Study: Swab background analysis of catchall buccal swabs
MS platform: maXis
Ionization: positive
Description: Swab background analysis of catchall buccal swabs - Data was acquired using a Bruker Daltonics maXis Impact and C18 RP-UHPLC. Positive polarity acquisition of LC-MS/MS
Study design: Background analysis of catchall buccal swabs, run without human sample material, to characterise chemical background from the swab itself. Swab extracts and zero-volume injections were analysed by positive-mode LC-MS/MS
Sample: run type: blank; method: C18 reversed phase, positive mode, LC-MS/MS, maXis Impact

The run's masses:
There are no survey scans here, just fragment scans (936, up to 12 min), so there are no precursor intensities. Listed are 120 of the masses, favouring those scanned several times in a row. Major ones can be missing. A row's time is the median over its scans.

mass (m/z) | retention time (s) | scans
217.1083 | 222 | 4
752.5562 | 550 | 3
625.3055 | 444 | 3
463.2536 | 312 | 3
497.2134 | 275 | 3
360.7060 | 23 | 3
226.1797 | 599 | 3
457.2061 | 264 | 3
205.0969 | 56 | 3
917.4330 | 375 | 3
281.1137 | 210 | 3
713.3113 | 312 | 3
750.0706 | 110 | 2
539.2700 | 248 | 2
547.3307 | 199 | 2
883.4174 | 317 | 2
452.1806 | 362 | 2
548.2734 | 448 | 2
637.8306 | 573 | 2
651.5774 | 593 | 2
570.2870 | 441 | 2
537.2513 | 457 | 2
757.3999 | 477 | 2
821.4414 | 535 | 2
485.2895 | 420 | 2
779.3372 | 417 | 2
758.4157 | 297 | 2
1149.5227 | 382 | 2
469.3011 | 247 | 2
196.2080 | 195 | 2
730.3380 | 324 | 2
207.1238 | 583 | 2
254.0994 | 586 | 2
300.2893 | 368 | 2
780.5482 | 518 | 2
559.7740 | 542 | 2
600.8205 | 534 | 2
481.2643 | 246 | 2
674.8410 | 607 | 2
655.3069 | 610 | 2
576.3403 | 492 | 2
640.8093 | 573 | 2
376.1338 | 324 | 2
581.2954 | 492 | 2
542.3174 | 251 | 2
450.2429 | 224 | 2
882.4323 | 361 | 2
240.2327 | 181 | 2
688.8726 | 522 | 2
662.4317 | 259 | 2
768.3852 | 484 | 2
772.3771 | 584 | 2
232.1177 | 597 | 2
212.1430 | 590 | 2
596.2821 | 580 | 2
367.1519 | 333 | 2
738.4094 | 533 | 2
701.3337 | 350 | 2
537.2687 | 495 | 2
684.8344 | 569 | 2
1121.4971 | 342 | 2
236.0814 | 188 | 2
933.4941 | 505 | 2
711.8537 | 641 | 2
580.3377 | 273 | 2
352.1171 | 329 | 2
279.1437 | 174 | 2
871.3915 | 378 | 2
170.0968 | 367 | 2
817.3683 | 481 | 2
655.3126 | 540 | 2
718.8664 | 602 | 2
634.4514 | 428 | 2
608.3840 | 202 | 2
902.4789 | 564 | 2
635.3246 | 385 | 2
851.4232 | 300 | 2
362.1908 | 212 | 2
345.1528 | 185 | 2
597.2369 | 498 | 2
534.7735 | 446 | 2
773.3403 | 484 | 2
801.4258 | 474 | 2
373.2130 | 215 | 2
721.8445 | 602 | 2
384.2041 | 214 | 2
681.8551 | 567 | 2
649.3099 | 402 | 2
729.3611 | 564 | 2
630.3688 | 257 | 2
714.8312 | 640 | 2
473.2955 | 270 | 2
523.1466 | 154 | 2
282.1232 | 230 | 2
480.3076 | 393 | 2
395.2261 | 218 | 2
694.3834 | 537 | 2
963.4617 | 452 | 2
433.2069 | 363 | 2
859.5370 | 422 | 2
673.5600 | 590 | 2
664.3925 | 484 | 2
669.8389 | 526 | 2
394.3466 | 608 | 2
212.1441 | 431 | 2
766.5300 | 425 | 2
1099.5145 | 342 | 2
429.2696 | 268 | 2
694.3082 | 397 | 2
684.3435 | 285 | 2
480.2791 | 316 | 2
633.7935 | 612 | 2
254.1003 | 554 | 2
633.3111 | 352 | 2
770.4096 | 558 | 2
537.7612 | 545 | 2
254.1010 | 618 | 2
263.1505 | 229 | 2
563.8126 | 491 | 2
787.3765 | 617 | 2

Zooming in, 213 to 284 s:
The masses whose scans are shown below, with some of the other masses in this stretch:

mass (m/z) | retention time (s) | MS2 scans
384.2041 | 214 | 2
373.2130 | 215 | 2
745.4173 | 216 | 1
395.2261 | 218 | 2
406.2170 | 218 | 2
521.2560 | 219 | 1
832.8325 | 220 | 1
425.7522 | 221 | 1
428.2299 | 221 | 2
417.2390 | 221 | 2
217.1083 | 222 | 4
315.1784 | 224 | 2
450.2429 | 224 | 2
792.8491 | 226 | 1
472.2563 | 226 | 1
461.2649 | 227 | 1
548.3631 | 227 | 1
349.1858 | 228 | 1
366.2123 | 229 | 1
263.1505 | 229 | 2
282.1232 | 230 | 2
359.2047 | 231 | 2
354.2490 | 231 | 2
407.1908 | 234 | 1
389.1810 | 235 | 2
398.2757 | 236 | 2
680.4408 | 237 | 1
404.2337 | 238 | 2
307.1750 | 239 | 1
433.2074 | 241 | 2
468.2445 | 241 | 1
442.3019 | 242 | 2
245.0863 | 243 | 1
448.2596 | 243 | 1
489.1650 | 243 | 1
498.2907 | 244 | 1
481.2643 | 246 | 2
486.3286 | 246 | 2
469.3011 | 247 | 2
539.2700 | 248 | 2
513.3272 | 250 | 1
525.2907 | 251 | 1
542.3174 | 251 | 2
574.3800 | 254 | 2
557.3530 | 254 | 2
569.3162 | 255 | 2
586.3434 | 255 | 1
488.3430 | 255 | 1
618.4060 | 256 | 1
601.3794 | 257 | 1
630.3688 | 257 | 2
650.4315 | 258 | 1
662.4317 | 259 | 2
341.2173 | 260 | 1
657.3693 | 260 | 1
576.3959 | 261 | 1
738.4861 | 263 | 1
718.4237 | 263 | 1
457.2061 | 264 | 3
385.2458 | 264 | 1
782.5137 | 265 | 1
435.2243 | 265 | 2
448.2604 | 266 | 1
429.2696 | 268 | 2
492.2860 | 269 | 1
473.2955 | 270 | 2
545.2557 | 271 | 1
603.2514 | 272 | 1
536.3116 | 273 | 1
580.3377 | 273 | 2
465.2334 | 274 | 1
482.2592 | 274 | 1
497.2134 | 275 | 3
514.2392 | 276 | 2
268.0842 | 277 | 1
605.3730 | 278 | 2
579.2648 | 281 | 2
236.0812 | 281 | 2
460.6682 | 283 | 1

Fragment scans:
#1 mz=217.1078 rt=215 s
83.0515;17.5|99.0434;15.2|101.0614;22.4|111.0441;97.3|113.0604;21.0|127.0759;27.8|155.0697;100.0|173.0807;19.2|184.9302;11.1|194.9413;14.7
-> Tentatively Lactone G (AA-DEG), O=C1CCCCC(=O)OCCOCCO1 or a related isomer (C10H16O5, [M+H]+). Confidence 0.52.
Peak assignments:
99.0434 C5H7O2+
101.0614 C5H9O2+
111.0441 C6H7O2+
113.0604 C6H9O2+
127.0759 C7H11O2+ loss of C3H6O3
155.0697 C8H11O3+ loss of C2H6O2
173.0807 C8H13O4+ loss of C2H4O
Ranked candidates:
Lactone G (AA-DEG), O=C1CCCCC(=O)OCCOCCO1 as [M+H]+: 0.15
bis(2-hydroxyethyl) hexanedioate, O=C(CCCCC(=O)OCCO)OCCO as [M+H-H2O]+: 0.15
none of these: 0.70

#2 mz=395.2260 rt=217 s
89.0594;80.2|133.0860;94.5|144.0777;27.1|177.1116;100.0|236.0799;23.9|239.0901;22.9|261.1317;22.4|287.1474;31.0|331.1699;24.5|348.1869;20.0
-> Small ions: 89.0594 C4H9O2+.

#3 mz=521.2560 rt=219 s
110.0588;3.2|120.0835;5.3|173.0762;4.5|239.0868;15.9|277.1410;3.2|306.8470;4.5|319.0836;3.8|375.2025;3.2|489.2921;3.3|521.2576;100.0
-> Best ion formula, uncertain: C22H42NaO12+. Another ion of the same compound would help confirm this.

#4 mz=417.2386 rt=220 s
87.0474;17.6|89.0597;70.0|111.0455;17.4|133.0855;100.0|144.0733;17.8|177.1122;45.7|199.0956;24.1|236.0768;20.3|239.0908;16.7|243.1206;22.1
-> Small ions: 89.0597 C4H9O2+.

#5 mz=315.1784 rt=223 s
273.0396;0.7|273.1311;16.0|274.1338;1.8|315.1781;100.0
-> Best ion formula, uncertain: C14H28NaO6+. Confidence 0.54.
Peak assignments:
273.1311 C11H22NaO6+ loss of C3H6
315.1781 C14H28NaO6+ precursor

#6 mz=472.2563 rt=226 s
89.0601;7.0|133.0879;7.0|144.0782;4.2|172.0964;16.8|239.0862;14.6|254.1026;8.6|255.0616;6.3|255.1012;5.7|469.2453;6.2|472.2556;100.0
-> Small ions: 89.0601 C4H9O2+.

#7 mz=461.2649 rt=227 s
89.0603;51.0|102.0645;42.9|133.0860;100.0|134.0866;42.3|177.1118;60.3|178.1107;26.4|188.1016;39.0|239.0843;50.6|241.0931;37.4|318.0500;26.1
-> Small ions: 102.0645 C3H8N3O+, 89.0603 C4H9O2+.

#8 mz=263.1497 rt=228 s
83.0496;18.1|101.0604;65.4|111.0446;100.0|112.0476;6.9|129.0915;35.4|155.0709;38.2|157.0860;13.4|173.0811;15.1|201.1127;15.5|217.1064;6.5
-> Likely formula C12H22O6 ([M+H]+, ion C12H23O6+). Confidence 0.98. Class: Fatty Acyls.
Peak assignments:
83.0496 C5H7O+
101.0604 C5H9O2+
111.0446 C6H7O2+
129.0915 C7H13O2+
157.0860 C8H13O3+
173.0811 C8H13O4+ loss of C4H10O2
201.1127 C10H17O4+ loss of C2H6O2
217.1064 C10H17O5+ loss of C2H6O
Ranked candidates for C12H22O6 [M+H]+:
CCOC(=O)CCCCC(=O)OCCOCCO (in silico): 0.21
none of these: 0.79

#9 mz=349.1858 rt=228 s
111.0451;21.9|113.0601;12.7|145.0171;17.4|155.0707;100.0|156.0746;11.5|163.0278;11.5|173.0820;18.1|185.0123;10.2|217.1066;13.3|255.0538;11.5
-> The ion is C16H29O8+. Another ion of the same compound would help confirm this. Confidence 0.97.
Peak assignments:
111.0451 C6H7O2+
113.0601 C6H9O2+
155.0707 C8H11O3+
173.0820 C8H13O4+
217.1066 C10H17O5+

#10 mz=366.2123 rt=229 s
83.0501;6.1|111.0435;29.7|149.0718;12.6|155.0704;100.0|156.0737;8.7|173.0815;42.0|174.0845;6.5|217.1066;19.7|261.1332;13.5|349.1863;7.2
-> Likely formula C16H28O8 ([M+NH4]+, ion C16H32NO8+). Confidence 0.95.
Peak assignments:
83.0501 C5H7O+
111.0435 C6H7O2+
155.0704 C8H11O3+
173.0815 C8H13O4+
217.1066 C10H17O5+
261.1332 C12H21O6+
349.1863 C16H29O8+ loss of NH3

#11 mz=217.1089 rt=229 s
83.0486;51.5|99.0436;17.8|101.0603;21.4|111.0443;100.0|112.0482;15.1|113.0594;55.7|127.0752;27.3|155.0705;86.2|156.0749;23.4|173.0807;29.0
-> Tentatively Lactone G (AA-DEG), O=C1CCCCC(=O)OCCOCCO1 or a related isomer (C10H16O5, [M+H]+). Confidence 0.54.
Peak assignments:
83.0486 C5H7O+
99.0436 C5H7O2+
101.0603 C5H9O2+
111.0443 C6H7O2+
113.0594 C6H9O2+
127.0752 C7H11O2+ loss of C3H6O3
155.0705 C8H11O3+ loss of C2H6O2
173.0807 C8H13O4+ loss of C2H4O
Ranked candidates:
Lactone G (AA-DEG), O=C1CCCCC(=O)OCCOCCO1 as [M+H]+: 0.16
bis(2-hydroxyethyl) hexanedioate, O=C(CCCCC(=O)OCCO)OCCO as [M+H-H2O]+: 0.16
none of these: 0.68

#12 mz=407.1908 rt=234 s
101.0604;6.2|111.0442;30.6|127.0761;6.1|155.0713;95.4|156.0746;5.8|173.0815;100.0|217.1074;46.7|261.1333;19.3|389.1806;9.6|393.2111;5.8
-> Likely formula C18H30O10 ([M+H]+, ion C18H31O10+). Confidence 0.99. Class: Carboxylic acids and derivatives.
Peak assignments:
101.0604 C5H9O2+
111.0442 C6H7O2+
127.0761 C7H11O2+
155.0713 C8H11O3+
173.0815 C8H13O4+
217.1074 C10H17O5+
261.1333 C12H21O6+
389.1806 C18H29O9+ loss of H2O

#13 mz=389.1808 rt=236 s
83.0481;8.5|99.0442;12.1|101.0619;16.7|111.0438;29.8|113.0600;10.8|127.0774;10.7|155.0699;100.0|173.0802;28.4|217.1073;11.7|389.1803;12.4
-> Appears at about the same time as scan 12, and the two masses fit one molecule, C18H30O10, as [M+H]+ there and [M+H-H2O]+ here. Going by this scan only: Tentatively 1,4,7,14,17-pentaoxacyclotricosane-8,13,18,23-tetrone, O=C1CCCCC(=O)OCCOC(=O)CCCCC(=O)OCCOCCO1 (C18H28O9, [M+H]+). This scan alone may not settle the call. Confidence 0.60.
Peak assignments:
83.0481 C5H7O+
99.0442 C5H7O2+
111.0438 C6H7O2+
113.0600 C6H9O2+
127.0774 C7H11O2+
155.0699 C8H11O3+
173.0802 C8H13O4+
217.1073 C10H17O5+
389.1803 C18H29O9+ precursor
Ranked candidates for C18H28O9 [M+H]+:
1,4,7,14,17-pentaoxacyclotricosane-8,13,18,23-tetrone, O=C1CCCCC(=O)OCCOC(=O)CCCCC(=O)OCCOCCO1: 0.60
none of these: 0.40

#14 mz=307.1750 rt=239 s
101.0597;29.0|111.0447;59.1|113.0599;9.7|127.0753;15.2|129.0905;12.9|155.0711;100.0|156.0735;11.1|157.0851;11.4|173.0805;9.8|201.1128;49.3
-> Likely formula C14H26O7 ([M+H]+, ion C14H27O7+). Confidence 0.95. Class: Fatty Acyls.
Peak assignments:
101.0597 C5H9O2+
111.0447 C6H7O2+
113.0599 C6H9O2+
127.0753 C7H11O2+
129.0905 C7H13O2+
155.0711 C8H11O3+
157.0851 C8H13O3+
173.0805 C8H13O4+
201.1128 C10H17O4+
Ranked candidates for C14H26O7 [M+H]+:
CCOC(=O)CCCCC(=O)OCCOCCOCCO (in silico): 0.09
CCOCCOC(=O)CCCCC(=O)OCCOCCO (in silico): 0.03
none of these: 0.88

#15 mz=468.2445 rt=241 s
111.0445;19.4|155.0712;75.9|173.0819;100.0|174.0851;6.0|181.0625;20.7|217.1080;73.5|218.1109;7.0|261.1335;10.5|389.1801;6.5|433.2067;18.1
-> Likely formula C20H34O11 ([M+NH4]+, ion C20H38NO11+). Confidence 0.97. Class: Carboxylic acids and derivatives.
Peak assignments:
111.0445 C6H7O2+
155.0712 C8H11O3+
173.0819 C8H13O4+
217.1080 C10H17O5+
261.1335 C12H21O6+
389.1801 C18H29O9+
433.2067 C20H33O10+ loss of H2O + NH3
Ranked candidates for C20H34O11 [M+NH4]+:
O=C(O)CCCCC(=O)OCCOCCOCCOCCOC(=O)CCCCC(=O)O: 0.07
O=C(CCCCC(=O)OCCOCCOC(=O)CCCCC(=O)OCCO)OCCO (in silico): 0.05
none of these: 0.88

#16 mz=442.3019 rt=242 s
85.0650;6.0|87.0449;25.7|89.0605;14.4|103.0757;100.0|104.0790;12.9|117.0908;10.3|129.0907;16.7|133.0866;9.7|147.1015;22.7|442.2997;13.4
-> Likely formula C20H40O9 ([M+NH4]+, ion C20H44NO9+). Confidence 0.91. Class: Organooxygen compounds.
Peak assignments:
85.0650 C5H9O+
87.0449 C4H7O2+
89.0605 C4H9O2+
103.0757 C5H11O2+
117.0908 C6H13O2+
129.0907 C7H13O2+
133.0866 C6H13O3+
147.1015 C7H15O3+
442.2997 C20H44NO9+ precursor
Ranked candidates for C20H40O9 [M+NH4]+:
C=CCOCCOCCOCCOCCOCCOCCOCCOCCOC: 0.44
COCCOCCOCCOCCOCCOCCOCCC(=O)OC(C)(C)C: 0.04
C=C(C)OCCOCCOCCOCCOCCOCCOCCOCCOC (in silico): 0.03
none of these: 0.49

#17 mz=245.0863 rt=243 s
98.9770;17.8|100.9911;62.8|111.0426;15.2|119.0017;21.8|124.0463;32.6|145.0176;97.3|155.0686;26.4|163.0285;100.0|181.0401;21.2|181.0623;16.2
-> Reads as calcium adduct ion (CaC8H19N3OS+). Confidence 0.58.

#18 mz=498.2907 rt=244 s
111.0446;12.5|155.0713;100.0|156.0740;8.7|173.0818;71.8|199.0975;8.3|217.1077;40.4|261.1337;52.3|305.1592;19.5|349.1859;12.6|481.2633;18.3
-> Likely formula C22H40O11 ([M+NH4]+, ion C22H44NO11+). Confidence 0.92. Class: Carboxylic acids and derivatives.
Peak assignments:
111.0446 C6H7O2+
155.0713 C8H11O3+
173.0818 C8H13O4+
199.0975 C10H15O4+
217.1077 C10H17O5+
261.1337 C12H21O6+
305.1592 C14H25O7+
349.1859 C16H29O8+
481.2633 C22H41O11+ loss of NH3

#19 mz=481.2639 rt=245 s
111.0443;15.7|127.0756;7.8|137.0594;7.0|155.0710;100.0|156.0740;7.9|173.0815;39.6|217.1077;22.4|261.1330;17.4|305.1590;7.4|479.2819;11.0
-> Elutes with scan 18, and the two masses fit one molecule, C22H40O11, as [M+NH4]+ there and [M+H]+ here. That would make the ion C22H41O11+.
Peak assignments:
111.0443 C6H7O2+
127.0756 C7H11O2+
137.0594 C8H9O2+
155.0710 C8H11O3+
173.0815 C8H13O4+
217.1077 C10H17O5+
261.1330 C12H21O6+
305.1590 C14H25O7+
Ranked candidates:
O=C1CCCCC(=O)OCCOCCOCCOCCOCCOCCOCCOCCO1 as [M+H]+ (in silico): 0.09
O=C(CCCCC(=O)OCCOCCOCCOCCO)OCCOCCOCCOCCO as [M+H-H2O]+: 0.04
none of these: 0.87

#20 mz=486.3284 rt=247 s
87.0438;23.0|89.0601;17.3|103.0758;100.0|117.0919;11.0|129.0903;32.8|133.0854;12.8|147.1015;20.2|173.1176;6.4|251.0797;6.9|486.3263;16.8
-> Tentatively C=CCOCCOCCOCCOCCOCCOCCOCCOCCOCCOC (C22H44O10, [M+NH4]+). Confidence 0.59. Class: Organooxygen compounds.
Peak assignments:
87.0438 C4H7O2+
89.0601 C4H9O2+
103.0758 C5H11O2+
117.0919 C6H13O2+
129.0903 C7H13O2+
133.0854 C6H13O3+
147.1015 C7H15O3+
173.1176 C9H17O3+
486.3263 C22H48NO10+ precursor
Ranked candidates for C22H44O10 [M+NH4]+:
C=CCOCCOCCOCCOCCOCCOCCOCCOCCOCCOC: 0.59
none of these: 0.41

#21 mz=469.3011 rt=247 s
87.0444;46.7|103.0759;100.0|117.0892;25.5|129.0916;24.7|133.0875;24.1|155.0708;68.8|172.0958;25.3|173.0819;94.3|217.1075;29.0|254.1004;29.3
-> Appears at about the same time as scan 20, and together they fit one molecule, C22H44O10, as [M+NH4]+ there and [M+H]+ here. So this ion is probably C22H45O10+.
Peak assignments:
87.0444 C4H7O2+
103.0759 C5H11O2+
129.0916 C7H13O2+
133.0875 C6H13O3+
155.0708 C8H11O3+
173.0819 C8H13O4+
217.1075 C10H17O5+

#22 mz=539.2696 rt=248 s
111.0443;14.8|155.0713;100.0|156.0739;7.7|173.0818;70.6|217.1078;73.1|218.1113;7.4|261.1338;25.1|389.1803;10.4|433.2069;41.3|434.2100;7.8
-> Likely formula C24H42O13 ([M+H]+, ion C24H43O13+). Confidence 0.99. Class: Carboxylic acids and derivatives.
Peak assignments:
111.0443 C6H7O2+
155.0713 C8H11O3+
173.0818 C8H13O4+
217.1078 C10H17O5+
261.1338 C12H21O6+
389.1803 C18H29O9+
433.2069 C20H33O10+
Ranked candidates for C24H42O13 [M+H]+:
O=C(CCCCC(=O)OCCOCCOC(=O)CCCCC(=O)OCCOCCO)OCCOCCO (in silico): 0.13
none of these: 0.87

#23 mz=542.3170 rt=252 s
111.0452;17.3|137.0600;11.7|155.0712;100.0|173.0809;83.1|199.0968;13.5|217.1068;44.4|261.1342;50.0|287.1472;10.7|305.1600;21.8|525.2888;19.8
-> Likely formula C24H44O12 ([M+NH4]+, ion C24H48NO12+). Confidence 0.92. Class: Carboxylic acids and derivatives.
Peak assignments:
111.0452 C6H7O2+
137.0600 C8H9O2+
155.0712 C8H11O3+
173.0809 C8H13O4+
199.0968 C10H15O4+
217.1068 C10H17O5+
261.1342 C12H21O6+
287.1472 C14H23O6+
305.1600 C14H25O7+
525.2888 C24H45O12+ loss of NH3

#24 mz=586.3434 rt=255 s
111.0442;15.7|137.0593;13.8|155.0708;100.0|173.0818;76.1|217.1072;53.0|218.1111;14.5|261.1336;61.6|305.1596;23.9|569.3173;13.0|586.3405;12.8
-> Likely formula C26H48O13 ([M+NH4]+, ion C26H52NO13+). Confidence 0.90.
Peak assignments:
111.0442 C6H7O2+
137.0593 C8H9O2+
155.0708 C8H11O3+
173.0818 C8H13O4+
217.1072 C10H17O5+
261.1336 C12H21O6+
305.1596 C14H25O7+
569.3173 C26H49O13+ loss of NH3
586.3405 C26H52NO13+ precursor

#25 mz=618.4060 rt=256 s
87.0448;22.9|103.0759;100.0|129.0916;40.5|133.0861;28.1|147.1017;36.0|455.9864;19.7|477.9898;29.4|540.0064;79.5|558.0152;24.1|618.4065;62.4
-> Likely formula C28H56O13 ([M+NH4]+, ion C28H60NO13+). Confidence 0.99.
Peak assignments:
87.0448 C4H7O2+
103.0759 C5H11O2+
129.0916 C7H13O2+
133.0861 C6H13O3+
147.1017 C7H15O3+
618.4065 C28H60NO13+ precursor
Ranked candidates for C28H56O13 [M+NH4]+:
C=CCOCCOCCOCCOCCOCCOCCOCCOCCOCCOCCOCCOCCOC: 0.25
none of these: 0.75

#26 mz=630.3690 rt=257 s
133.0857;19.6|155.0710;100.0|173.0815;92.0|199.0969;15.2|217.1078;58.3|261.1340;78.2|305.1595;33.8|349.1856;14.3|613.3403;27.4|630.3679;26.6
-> Likely formula C28H52O14 ([M+NH4]+, ion C28H56NO14+). Confidence 0.90.
Peak assignments:
133.0857 C6H13O3+
155.0710 C8H11O3+
173.0815 C8H13O4+
199.0969 C10H15O4+
217.1078 C10H17O5+
261.1340 C12H21O6+
305.1595 C14H25O7+
349.1856 C16H29O8+
613.3403 C28H53O14+ loss of NH3
630.3679 C28H56NO14+ precursor

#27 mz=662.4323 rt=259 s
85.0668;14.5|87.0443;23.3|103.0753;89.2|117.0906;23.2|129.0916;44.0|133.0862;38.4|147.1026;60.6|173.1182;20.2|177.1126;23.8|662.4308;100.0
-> Likely formula C30H60O14 ([M+NH4]+, ion C30H64NO14+). Confidence 0.96.
Peak assignments:
85.0668 C5H9O+
87.0443 C4H7O2+
103.0753 C5H11O2+
117.0906 C6H13O2+
129.0916 C7H13O2+
133.0862 C6H13O3+
147.1026 C7H15O3+
173.1182 C9H17O3+
177.1126 C8H17O4+
662.4308 C30H64NO14+ precursor
Ranked candidates for C30H60O14 [M+NH4]+:
C=CCOCCOCCOCCOCCOCCOCCOCCOCCOCCOCCOCCOCCOCCOC: 0.18
C=C(C)OCCOCCOCCOCCOCCOCCOCCOCCOCCOCCOCCOCCOCCOC (in silico): 0.03
none of these: 0.79

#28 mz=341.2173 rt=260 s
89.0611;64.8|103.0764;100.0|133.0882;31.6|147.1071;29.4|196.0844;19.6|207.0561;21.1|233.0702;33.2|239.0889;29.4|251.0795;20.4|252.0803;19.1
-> Likely formula C15H32O8 ([M+H]+, ion C15H33O8+). Much of the strong signal is not assigned to this ion.

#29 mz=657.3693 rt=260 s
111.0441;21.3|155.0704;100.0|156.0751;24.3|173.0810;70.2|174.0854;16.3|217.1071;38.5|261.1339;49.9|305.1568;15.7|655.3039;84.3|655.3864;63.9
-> Likely formula C30H56O15 ([M+H]+, ion C30H57O15+). Confidence 0.82.
Peak assignments:
111.0441 C6H7O2+
155.0704 C8H11O3+
173.0810 C8H13O4+
217.1071 C10H17O5+
261.1339 C12H21O6+
Ranked candidates:
C=COCCOCCOCCOCCOCCOCCOCCOCCOCCOCCOCCOC(=O)CCCCC(=O)O as [M+H]+: 0.13
CC(C)(C)OC(=O)COCCOCCOCCOCCOCCOCCOCCOCCOCCOC(=O)CCCCC(=O)O as [M+H]+: 0.08
O=C(O)CCCCC(=O)OCCOCCOCCOCCOCCOCCOCCOCCOCCOCCOCCOCCO as [M+H-H2O]+: 0.06
CCCC(=O)OCCOCCOCCOCCOCCOCCOCCOCCOCCOCCOC(=O)CCCCC(=O)O as [M+H]+: 0.03
none of these: 0.70

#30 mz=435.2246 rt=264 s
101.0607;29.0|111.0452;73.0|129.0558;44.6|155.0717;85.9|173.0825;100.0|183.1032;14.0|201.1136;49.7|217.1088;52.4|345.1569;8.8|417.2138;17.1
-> Likely formula C20H34O10 ([M+H]+, ion C20H35O10+). Confidence 0.93. Class: Carboxylic acids and derivatives.
Peak assignments:
101.0607 C5H9O2+
111.0452 C6H7O2+
129.0558 C6H9O3+
155.0717 C8H11O3+
173.0825 C8H13O4+
183.1032 C10H15O3+
201.1136 C10H17O4+
217.1088 C10H17O5+
345.1569 C16H25O8+ loss of C4H10O2
417.2138 C20H33O9+ loss of H2O

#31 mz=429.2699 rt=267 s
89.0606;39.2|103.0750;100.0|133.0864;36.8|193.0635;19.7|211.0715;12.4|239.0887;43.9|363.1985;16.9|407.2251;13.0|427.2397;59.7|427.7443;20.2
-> Likely formula C19H40O10 ([M+H]+, ion C19H41O10+). Confidence 0.73. Class: Organooxygen compounds.
Peak assignments:
89.0606 C4H9O2+
103.0750 C5H11O2+
133.0864 C6H13O3+
363.1985 C17H31O8+
Ranked candidates for C19H40O10 [M+H]+:
nonaethylene glycol monomethyl ether, COCCOCCOCCOCCOCCOCCOCCOCCOCCO: 0.45
none of these: 0.55

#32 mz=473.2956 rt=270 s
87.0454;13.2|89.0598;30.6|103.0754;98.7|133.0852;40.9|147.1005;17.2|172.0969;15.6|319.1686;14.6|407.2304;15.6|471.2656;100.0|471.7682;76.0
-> Best ion formula, uncertain: C21H45O11+.

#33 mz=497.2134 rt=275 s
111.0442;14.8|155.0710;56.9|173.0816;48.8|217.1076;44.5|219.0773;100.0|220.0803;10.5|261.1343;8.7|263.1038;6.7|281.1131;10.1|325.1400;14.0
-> Reads as magnesium adduct ion (MgC17H37N4O9S+). Confidence 0.82.

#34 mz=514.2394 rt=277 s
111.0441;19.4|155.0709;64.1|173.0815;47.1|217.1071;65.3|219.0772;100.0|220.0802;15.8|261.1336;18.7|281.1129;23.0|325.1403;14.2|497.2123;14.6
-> Best ion formula, uncertain: C23H36N3O10+. Confidence 0.53.
Peak assignments:
111.0441 C6H7O2+
155.0709 C8H11O3+
173.0815 C8H13O4+
217.1071 C10H17O5+
219.0772 C11H11N2O3+
261.1336 C12H21O6+
281.1129 C13H17N2O5+
497.2123 C23H33N2O10+ loss of NH3

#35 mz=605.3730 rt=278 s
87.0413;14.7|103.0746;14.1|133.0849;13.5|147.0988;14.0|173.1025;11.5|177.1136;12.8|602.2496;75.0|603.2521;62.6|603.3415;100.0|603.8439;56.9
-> Best ion formula, uncertain: C27H57O14+. Much of the strong signal is not assigned to this ion.

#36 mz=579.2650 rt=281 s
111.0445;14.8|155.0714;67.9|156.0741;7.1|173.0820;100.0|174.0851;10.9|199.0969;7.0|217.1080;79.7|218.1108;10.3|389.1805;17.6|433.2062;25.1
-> Likely formula C26H42O14 ([M+H]+, ion C26H43O14+). Confidence 0.72.
Peak assignments:
111.0445 C6H7O2+
155.0714 C8H11O3+
173.0820 C8H13O4+
199.0969 C10H15O4+
217.1080 C10H17O5+
389.1805 C18H29O9+
433.2062 C20H33O10+
Ranked candidates for C26H42O14 [M+H]+:
O=C(O)CCCCC(=O)OCCOCCOC(=O)CCCCC(=O)OCCOCCOC(=O)CCCCC(=O)O (in silico): 0.18
none of these: 0.82

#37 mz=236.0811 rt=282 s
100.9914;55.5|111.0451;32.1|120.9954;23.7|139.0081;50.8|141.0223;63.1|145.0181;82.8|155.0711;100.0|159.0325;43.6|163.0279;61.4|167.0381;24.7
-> Mass differences fit C3H9NO2 to 145.0181.

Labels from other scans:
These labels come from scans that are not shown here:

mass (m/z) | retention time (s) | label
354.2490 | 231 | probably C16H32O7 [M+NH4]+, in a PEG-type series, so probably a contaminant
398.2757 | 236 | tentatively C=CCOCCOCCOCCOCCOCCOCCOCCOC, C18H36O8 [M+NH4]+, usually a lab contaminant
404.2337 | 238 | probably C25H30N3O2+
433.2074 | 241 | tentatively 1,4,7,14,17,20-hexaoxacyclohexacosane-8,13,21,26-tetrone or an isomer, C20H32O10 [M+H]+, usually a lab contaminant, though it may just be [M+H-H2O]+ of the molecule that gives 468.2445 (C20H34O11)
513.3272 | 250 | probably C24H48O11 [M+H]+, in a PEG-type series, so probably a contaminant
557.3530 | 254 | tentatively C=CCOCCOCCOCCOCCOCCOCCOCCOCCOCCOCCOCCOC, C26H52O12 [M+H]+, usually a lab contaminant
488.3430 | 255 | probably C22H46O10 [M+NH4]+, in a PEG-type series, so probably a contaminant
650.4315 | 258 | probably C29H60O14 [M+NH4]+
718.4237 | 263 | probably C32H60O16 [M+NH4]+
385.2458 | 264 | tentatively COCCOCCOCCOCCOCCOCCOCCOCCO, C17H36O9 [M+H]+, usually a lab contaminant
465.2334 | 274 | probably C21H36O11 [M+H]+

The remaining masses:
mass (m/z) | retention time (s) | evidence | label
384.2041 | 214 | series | likely a PEG-type polymer or detergent, in a series 44.026 Da apart in neutral mass
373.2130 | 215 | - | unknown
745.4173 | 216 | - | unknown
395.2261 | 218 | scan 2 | unknown
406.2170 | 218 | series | likely a PEG-type polymer or detergent, in a series 44.026 Da apart in neutral mass
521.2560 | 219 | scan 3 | tentatively C22H42NaO12+
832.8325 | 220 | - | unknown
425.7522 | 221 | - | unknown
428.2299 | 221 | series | likely a PEG-type polymer or detergent, in a series 44.026 Da apart in neutral mass
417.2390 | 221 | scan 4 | unknown
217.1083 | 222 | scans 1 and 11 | tentatively Lactone G (AA-DEG) or an isomer, C10H16O5 [M+H]+, usually a lab contaminant
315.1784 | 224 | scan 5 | tentatively C14H28NaO6+
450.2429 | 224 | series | likely a PEG-type polymer or detergent, in a series 44.026 Da apart in neutral mass
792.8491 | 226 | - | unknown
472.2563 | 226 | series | likely a PEG-type polymer or detergent, in a series 44.026 Da apart in neutral mass
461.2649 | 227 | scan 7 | unknown
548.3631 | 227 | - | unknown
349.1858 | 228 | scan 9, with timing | probably [M+H]+ of the molecule that gives 366.2123 (C16H28O8)
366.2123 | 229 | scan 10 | probably C16H28O8 [M+NH4]+
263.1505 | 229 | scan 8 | probably C12H22O6 [M+H]+
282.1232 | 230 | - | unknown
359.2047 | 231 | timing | probably [M+Na]+ of the molecule that gives 354.2490 (C16H32O7), in a PEG-type series, so probably a contaminant
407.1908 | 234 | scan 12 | probably C18H30O10 [M+H]+
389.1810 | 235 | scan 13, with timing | tentatively 1,4,7,14,17-pentaoxacyclotricosane-8,13,18,23-tetrone, C18H28O9 [M+H]+, usually a lab contaminant, though it may just be [M+H-H2O]+ of the molecule that gives 407.1908 (C18H30O10)
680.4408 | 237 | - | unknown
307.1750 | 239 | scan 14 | probably C14H26O7 [M+H]+
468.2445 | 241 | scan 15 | probably C20H34O11 [M+NH4]+
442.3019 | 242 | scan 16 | probably C20H40O9 [M+NH4]+, in a PEG-type series, so probably a contaminant
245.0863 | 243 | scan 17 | probably a calcium adduct ion
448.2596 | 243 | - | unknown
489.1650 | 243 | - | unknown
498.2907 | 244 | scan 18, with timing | probably [M+NH4]+ of the molecule that gives 481.2643 (C22H40O11)
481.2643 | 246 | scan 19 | probably C22H40O11 [M+H]+
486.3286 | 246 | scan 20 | tentatively C=CCOCCOCCOCCOCCOCCOCCOCCOCCOCCOC, C22H44O10 [M+NH4]+, usually a lab contaminant
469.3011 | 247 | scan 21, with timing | probably [M+H]+ of the molecule that gives 486.3286 (tentatively C=CCOCCOCCOCCOCCOCCOCCOCCOCCOCCOC), usually a lab contaminant
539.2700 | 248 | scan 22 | probably C24H42O13 [M+H]+
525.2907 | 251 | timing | probably [M+H]+ of the molecule that gives 542.3174 (C24H44O12)
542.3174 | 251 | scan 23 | probably C24H44O12 [M+NH4]+
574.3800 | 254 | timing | probably [M+NH4]+ of the molecule that gives 557.3530 (tentatively C=CCOCCOCCOCCOCCOCCOCCOCCOCCOCCOCCOCCOC), usually a lab contaminant
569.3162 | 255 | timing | probably [M+H]+ of the molecule that gives 586.3434 (C26H48O13)
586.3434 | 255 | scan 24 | probably C26H48O13 [M+NH4]+
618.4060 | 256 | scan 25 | probably C28H56O13 [M+NH4]+, in a PEG-type series, so probably a contaminant
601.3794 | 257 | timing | probably [M+H]+ of the molecule that gives 618.4060 (C28H56O13), in a PEG-type series, so probably a contaminant
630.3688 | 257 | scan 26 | probably C28H52O14 [M+NH4]+
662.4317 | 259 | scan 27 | probably C30H60O14 [M+NH4]+, in a PEG-type series, so probably a contaminant
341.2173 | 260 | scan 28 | probably C15H32O8 [M+H]+ (the spectrum may be mixed), in a PEG-type series, so probably a contaminant
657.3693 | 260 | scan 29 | probably C30H56O15 [M+H]+
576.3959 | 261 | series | likely a PEG-type polymer or detergent, in a series 44.026 Da apart in neutral mass
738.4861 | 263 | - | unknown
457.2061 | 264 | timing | probably [M+Na]+ of the molecule that gives 435.2243 (C20H34O10)
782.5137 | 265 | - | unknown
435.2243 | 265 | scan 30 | probably C20H34O10 [M+H]+
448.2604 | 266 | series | likely a PEG-type polymer or detergent, in a series 44.026 Da apart in neutral mass
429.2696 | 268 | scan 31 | probably C19H40O10 [M+H]+, in a PEG-type series, so probably a contaminant
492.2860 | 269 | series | likely a PEG-type polymer or detergent, in a series 44.026 Da apart in neutral mass
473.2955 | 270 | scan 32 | tentatively C21H45O11+, in a PEG-type series, so probably a contaminant
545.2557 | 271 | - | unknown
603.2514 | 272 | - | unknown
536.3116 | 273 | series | likely a PEG-type polymer or detergent, in a series 44.026 Da apart in neutral mass
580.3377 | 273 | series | likely a PEG-type polymer or detergent, in a series 44.026 Da apart in neutral mass
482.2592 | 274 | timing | probably [M+NH4]+ of the molecule that gives 465.2334 (C21H36O11)
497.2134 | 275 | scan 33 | probably a magnesium adduct ion
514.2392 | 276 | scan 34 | tentatively C23H36N3O10+
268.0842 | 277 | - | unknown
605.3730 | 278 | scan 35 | tentatively C27H57O14+ (the spectrum may be mixed)
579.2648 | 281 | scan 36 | probably C26H42O14 [M+H]+
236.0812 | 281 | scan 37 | unknown
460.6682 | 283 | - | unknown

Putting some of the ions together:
- At 229 s, 2 masses probably come from one molecule, C16H28O8: 366.2123 [M+NH4]+ and 349.1858 [M+H]+.
- At 231 s, 2 masses probably come from one molecule, C16H32O7, in a PEG-type series, so probably a contaminant: 354.2490 [M+NH4]+ and 359.2047 [M+Na]+.
- At 246 s, 2 masses probably come from one molecule, C22H40O11: 481.2643 [M+H]+ and 498.2907 [M+NH4]+.
- At 246 s, 2 masses probably come from one molecule, tentatively C=CCOCCOCCOCCOCCOCCOCCOCCOCCOCCOC (C22H44O10), usually a lab contaminant: 486.3286 [M+NH4]+ and 469.3011 [M+H]+.
- At 251 s, 2 masses probably come from one molecule, C24H44O12: 542.3174 [M+NH4]+ and 525.2907 [M+H]+.
- At 254 s, 2 masses probably come from one molecule, tentatively C=CCOCCOCCOCCOCCOCCOCCOCCOCCOCCOCCOCCOC (C26H52O12), usually a lab contaminant: 557.3530 [M+H]+ and 574.3800 [M+NH4]+.
- At 255 s, 2 masses probably come from one molecule, C26H48O13: 586.3434 [M+NH4]+ and 569.3162 [M+H]+.
- At 256 s, 2 masses probably come from one molecule, C28H56O13, in a PEG-type series, so probably a contaminant: 618.4060 [M+NH4]+ and 601.3794 [M+H]+.
- At 265 s, 2 masses probably come from one molecule, C20H34O10: 435.2243 [M+H]+ and 457.2061 [M+Na]+.
- At 274 s, 2 masses probably come from one molecule, C21H36O11: 465.2334 [M+H]+ and 482.2592 [M+NH4]+.